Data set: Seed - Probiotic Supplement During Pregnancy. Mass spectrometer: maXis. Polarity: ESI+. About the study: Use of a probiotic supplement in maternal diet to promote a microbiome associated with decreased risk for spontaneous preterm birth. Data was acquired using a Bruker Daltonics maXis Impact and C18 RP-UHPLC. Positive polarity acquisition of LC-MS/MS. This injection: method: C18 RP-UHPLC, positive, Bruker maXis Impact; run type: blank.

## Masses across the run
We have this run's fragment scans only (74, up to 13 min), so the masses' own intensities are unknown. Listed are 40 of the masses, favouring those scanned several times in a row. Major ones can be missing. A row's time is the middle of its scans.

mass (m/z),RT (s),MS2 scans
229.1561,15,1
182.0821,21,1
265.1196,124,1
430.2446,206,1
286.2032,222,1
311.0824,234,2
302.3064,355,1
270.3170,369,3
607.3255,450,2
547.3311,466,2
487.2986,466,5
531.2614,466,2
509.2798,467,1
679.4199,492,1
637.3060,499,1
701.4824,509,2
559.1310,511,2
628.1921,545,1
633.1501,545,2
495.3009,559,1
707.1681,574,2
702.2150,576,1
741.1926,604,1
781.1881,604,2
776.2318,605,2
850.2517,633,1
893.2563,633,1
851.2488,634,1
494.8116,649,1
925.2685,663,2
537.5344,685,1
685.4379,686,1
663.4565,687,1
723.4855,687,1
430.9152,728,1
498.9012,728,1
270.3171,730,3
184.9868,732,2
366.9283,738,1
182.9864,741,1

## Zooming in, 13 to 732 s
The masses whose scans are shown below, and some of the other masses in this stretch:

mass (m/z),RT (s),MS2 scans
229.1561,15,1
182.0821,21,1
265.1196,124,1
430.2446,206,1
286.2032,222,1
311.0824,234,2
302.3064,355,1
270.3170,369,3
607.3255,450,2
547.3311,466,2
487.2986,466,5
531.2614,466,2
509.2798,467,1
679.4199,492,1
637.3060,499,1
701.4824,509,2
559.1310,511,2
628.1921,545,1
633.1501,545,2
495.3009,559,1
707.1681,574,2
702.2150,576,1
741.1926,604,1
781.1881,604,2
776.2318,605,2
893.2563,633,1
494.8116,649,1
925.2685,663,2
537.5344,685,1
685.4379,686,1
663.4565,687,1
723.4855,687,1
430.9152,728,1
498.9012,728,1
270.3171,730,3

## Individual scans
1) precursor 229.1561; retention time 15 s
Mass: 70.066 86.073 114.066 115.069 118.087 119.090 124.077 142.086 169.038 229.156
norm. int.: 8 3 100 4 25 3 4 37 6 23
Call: Likely formula C11H20N2O3 ([M+H]+, ion C11H21N2O3+). This scan alone may not settle the call. Estimated probability 0.70.
Peak assignments: 70.066 C4H8N+ (loss of C7H13NO3); 118.087 C5H12NO2+ (loss of C6H9NO); 142.086 C7H12NO2+ (loss of C4H9NO); 229.156 C11H21N2O3+ (precursor)

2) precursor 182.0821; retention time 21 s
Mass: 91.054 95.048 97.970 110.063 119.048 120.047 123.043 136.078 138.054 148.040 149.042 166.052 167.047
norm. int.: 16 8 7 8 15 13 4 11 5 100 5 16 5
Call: [M+H]+ of C9H11NO3, probably Tyrosine, NC(Cc1ccc(O)cc1)C(=O)O. Estimated probability 0.71.
Peak assignments: 91.054 C7H7+ benzyl/tropylium; 95.048 C6H7O+ (piece *c1ccc(O)cc1); 119.048 C8H7O+ (loss of CH5NO2); 123.043 C7H7O2+ (loss of C2H5NO); 138.054 C7H8NO2+ (loss of C2H4O); 148.040 C8H6NO2+; 166.052 C8H8NO3+ (loss of CH4)
Structure candidates for C9H11NO3 [M+H]+, most likely first: Tyrosine, NC(Cc1ccc(O)cc1)C(=O)O 71%; none of these 29%

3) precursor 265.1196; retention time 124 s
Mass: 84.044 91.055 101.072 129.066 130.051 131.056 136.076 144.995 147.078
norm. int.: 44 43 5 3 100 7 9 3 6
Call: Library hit: Phenylacetylglutamine; C13H16N2O4; [M+H]+; c1ccccc1CC(=O)NC(CCC(N)=O)C(=O)O.
Peak assignments: 84.044 C4H6NO+ (loss of C9H11NO3); 91.055 C7H7+ benzyl/tropylium; 101.072 C4H9N2O+ (loss of C9H8O3); 129.066 C5H9N2O2+ (loss of C8H8O2); 130.051 C5H8NO3+ (piece *C(CCC(N)=O)C(=O)O); 136.076 C8H10NO+ (piece *NC(=O)Cc1ccccc1); 147.078 C5H11N2O3+ (piece *NC(CCC(N)=O)C(=O)O)

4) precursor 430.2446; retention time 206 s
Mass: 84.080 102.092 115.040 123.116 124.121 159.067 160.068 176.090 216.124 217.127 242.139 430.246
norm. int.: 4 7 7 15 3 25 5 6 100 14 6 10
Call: [M+H]+ of C21H35NO8, probably COC(=O)CCC(=O)OCCN1C(C)(C)CC(OC(=O)CCC(=O)OC)CC1(C)C. Estimated probability 0.78. Likely class: Carboxylic acids and derivatives.
Peak assignments: 102.092 C5H12NO+; 115.040 C5H7O3+ (piece *C(=O)CCC(=O)OC); 123.116 C9H15+; 159.067 C7H11O4+ (piece *CCOC(=O)CCC(=O)OC); 216.124 C10H18NO4+; 242.139 C12H20NO4+ (loss of C9H16O4); 430.246 C21H36NO8+ (precursor)
Structure candidates for C21H35NO8 [M+H]+, most likely first: COC(=O)CCC(=O)OCCN1C(C)(C)CC(OC(=O)CCC(=O)OC)CC1(C)C 78%; none of these 22%

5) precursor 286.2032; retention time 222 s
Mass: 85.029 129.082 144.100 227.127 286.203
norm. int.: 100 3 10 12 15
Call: Lipid: CAR 8:1 (C15H27NO4, [M+H]+).
Peak assignments: 85.029 C4H5O2+; 144.100 C7H14NO2+ (loss of C8H14O2); 227.127 C12H19O4+ (loss of C3H9N); 286.203 C15H28NO4+ (precursor)

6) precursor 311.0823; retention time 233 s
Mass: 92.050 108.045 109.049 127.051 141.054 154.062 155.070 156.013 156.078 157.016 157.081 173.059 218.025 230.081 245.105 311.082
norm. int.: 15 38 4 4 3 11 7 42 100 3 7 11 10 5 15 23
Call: [M+H]+ of C12H14N4O4S, probably Sulfadimethoxine, COc1cc(NS(=O)(=O)c2ccc(N)cc2)nc(OC)n1. Estimated probability 0.79.
Peak assignments: 92.050 C6H6N+ (piece *c1ccc(N)cc1); 108.045 C6H6NO+; 127.051 C5H7N2O2+ (loss of C7H8N2O2S); 154.062 C6H8N3O2+ (piece *Nc1cc(OC)nc(OC)n1); 155.070 C8H11O3+ (loss of C4H4N4OS); 156.013 C6H6NO2S+ (piece *S(=O)(=O)c1ccc(N)cc1); 156.078 C6H10N3O2+ (piece *Nc1cc(OC)nc(OC)n1); 245.105 C12H13N4O2+ (loss of H2O2S); 311.082 C12H15N4O4S+ (precursor)
Structure candidates for C12H14N4O4S [M+H]+, most likely first: Sulfadimethoxine, COc1cc(NS(=O)(=O)c2ccc(N)cc2)nc(OC)n1 79%; sulphamoprine, COc1cc(OC)nc(NS(=O)(=O)c2ccc(N)cc2)n1 9%; Sulfadoxine, COc1ncnc(NS(=O)(=O)c2ccc(N)cc2)c1OC 5%; none of these 7%

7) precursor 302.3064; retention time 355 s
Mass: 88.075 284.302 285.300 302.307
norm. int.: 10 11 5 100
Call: Best ion formula, uncertain: C18H40NO2+. Estimated probability 0.54.
Peak assignments: 88.075 C4H10NO+; 302.307 C18H40NO2+ (precursor)

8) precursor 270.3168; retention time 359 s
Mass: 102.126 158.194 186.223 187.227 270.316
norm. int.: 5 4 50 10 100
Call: The ion is C18H40N+. Estimated probability 1.00.
Peak assignments: 102.126 C6H16N+ (loss of C12H24); 186.223 C12H28N+ (loss of C6H12); 270.316 C18H40N+ (precursor)

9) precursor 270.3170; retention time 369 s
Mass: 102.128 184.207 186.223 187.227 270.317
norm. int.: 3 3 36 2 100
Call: The ion is C18H40N+. Estimated probability 1.00.
Peak assignments: 102.128 C6H16N+ (loss of C12H24); 184.207 C12H26N+ (loss of C6H14); 186.223 C12H28N+ (loss of C6H12); 270.317 C18H40N+ (precursor)

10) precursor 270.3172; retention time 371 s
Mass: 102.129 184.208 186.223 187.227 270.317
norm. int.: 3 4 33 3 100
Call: The ion is C18H40N+. Estimated probability 1.00. Likely class: Organonitrogen compounds.
Peak assignments: 102.129 C6H16N+ (loss of C12H24); 184.208 C12H26N+ (loss of C6H14); 186.223 C12H28N+ (loss of C6H12); 270.317 C18H40N+ (precursor)

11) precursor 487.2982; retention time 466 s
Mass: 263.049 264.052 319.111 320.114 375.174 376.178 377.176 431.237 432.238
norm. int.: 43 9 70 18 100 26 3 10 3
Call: [M+H]+ of C29H43O4P; best candidate, uncertain: CC(C)(C)c1cc2c(c(C(C)(C)C)c1)OP(=O)(O)Oc1c(cc(C(C)(C)C)cc1C(C)(C)C)C2. Estimated probability 0.58. Likely class: Organic phosphoric acids and derivatives.
Peak assignments: 319.111 C17H20O4P+ (loss of C12H24); 375.174 C21H28O4P+ (loss of C8H16); 431.237 C25H36O4P+ (loss of C4H8)
Structure candidates for C29H43O4P [M+H]+, most likely first: CC(C)(C)c1cc2c(c(C(C)(C)C)c1)OP(=O)(O)Oc1c(cc(C(C)(C)C)cc1C(C)(C)C)C2 58%; none of these 42%

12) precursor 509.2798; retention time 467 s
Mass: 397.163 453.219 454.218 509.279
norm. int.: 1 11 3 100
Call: Appears at about the same time as scan 11, and the two masses fit one molecule, C29H43O4P, as [M+H]+ there and [M+Na]+ here. [M+Na]+ of C29H43O4P; best candidate, uncertain: CC(C)(C)c1cc2c(c(C(C)(C)C)c1)OP(=O)(O)Oc1c(cc(C(C)(C)C)cc1C(C)(C)C)C2. This ion alone may not settle the call. Estimated probability 0.53.
Peak assignments: 453.219 C25H35NaO4P+ (loss of C4H8); 509.279 C29H43NaO4P+ (precursor)

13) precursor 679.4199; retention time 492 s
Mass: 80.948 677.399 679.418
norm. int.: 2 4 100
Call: Best ion formula, uncertain: C39H60NaO8+. This scan alone may not settle the call.

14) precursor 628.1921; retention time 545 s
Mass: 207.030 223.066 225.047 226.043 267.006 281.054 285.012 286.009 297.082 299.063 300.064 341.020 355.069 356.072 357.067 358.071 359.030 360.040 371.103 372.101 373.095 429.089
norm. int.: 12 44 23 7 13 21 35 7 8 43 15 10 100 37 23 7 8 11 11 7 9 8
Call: Formula only (level 4): ion C27H34NO16+; adduct uncertain.
Peak assignments: 207.030 C10H7O5+; 297.082 C10H17O10+; 299.063 C9H15O11+; 357.067 C11H17O13+; 360.040 C9H14NO14+; 429.089 C14H21O15+ (loss of C13H13NO)

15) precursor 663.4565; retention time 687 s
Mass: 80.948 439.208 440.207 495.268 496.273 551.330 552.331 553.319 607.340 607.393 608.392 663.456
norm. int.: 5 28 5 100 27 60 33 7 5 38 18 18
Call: Level 2: Tris(2,4-di-tert-butylphenyl)phosphate | C42H63O4P | [M+H]+ | CC(C)(C)c1ccc(OP(=O)(Oc2ccc(C(C)(C)C)cc2C(C)(C)C)Oc2ccc(C(C)(C)C)cc2C(C)(C)C)c(C(C)(C)C)c1.
Peak assignments: 439.208 C26H32O4P+; 495.268 C30H40O4P+ (loss of C12H24); 551.330 C34H48O4P+ (loss of C8H16); 607.393 C38H56O4P+ (loss of C4H8); 663.456 C42H64O4P+ (precursor)

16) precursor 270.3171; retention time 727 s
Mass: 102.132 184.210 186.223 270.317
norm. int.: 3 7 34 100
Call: The ion is C18H40N+. Estimated probability 1.00. Likely class: Organonitrogen compounds.
Peak assignments: 186.223 C12H28N+ (loss of C6H12); 270.317 C18H40N+ (precursor)

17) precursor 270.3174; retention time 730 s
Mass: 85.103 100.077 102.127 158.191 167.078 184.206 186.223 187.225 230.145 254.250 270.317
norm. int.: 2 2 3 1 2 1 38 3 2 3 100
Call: The ion is C18H40N+. Estimated probability 1.00.
Peak assignments: 85.103 C6H13+ (loss of C12H27N); 102.127 C6H16N+ (loss of C12H24); 186.223 C12H28N+ (loss of C6H12); 270.317 C18H40N+ (precursor)

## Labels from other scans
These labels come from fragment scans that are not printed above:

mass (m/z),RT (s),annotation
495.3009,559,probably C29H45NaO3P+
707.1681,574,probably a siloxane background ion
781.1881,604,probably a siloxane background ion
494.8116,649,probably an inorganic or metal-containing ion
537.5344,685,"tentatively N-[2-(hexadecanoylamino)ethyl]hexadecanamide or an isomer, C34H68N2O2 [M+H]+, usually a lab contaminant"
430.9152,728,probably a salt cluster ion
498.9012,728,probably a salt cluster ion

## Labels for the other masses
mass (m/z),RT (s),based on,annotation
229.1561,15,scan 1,probably C11H20N2O3 [M+H]+
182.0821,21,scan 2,"likely Tyrosine, C9H11NO3 [M+H]+"
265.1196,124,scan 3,"putatively Phenylacetylglutamine, C13H16N2O4 [M+H]+"
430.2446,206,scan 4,"likely COC(=O)CCC(=O)OCCN1C(C)(C)CC(OC(=O)CCC(=O)OC)CC1(C)C, C21H35NO8 [M+H]+, usually a lab contaminant"
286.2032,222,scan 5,"CAR 8:1, C15H27NO4 [M+H]+"
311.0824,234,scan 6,"likely Sulfadimethoxine, C12H14N4O4S [M+H]+, often an added standard"
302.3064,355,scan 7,tentatively C18H40NO2+
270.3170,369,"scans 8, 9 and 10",C18H40N+
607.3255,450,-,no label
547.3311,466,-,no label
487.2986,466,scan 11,"tentatively CC(C)(C)c1cc2c(c(C(C)(C)C)c1)OP(=O)(O)Oc1c(cc(C(C)(C)C)cc1C(C)(C)C)C2, C29H43O4P [M+H]+, usually a lab contaminant"
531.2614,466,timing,"probably [M+2Na-H]+ of the molecule that gives 487.2986 (C29H43O4P), usually a lab contaminant"
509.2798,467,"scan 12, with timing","probably [M+Na]+ of the molecule that gives 487.2986 (C29H43O4P), usually a lab contaminant"
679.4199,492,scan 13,tentatively C39H60NaO8+
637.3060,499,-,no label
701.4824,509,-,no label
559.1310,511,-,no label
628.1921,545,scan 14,C27H34NO16+
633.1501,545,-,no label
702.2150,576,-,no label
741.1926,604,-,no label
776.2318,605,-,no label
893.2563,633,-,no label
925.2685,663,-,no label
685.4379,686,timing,"probably [M+Na]+ of the molecule that gives 663.4565 (putatively Tris(2,4-di-tert-butylphenyl)phosphate), usually a lab contaminant"
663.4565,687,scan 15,"putatively Tris(2,4-di-tert-butylphenyl)phosphate, C42H63O4P [M+H]+, usually a lab contaminant"
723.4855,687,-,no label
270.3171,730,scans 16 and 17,C18H40N+

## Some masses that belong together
- At 466 s, 3 masses probably come from one molecule, tentatively CC(C)(C)c1cc2c(c(C(C)(C)C)c1)OP(=O)(O)Oc1c(cc(C(C)(C)C)cc1C(C)(C)C)C2 (C29H43O4P), usually a lab contaminant: 487.2986 [M+H]+, 509.2798 [M+Na]+ and 531.2614 [M+2Na-H]+.
- At 687 s, 2 masses probably come from one molecule, putatively Tris(2,4-di-tert-butylphenyl)phosphate (C42H63O4P), usually a lab contaminant: 663.4565 [M+H]+ and 685.4379 [M+Na]+.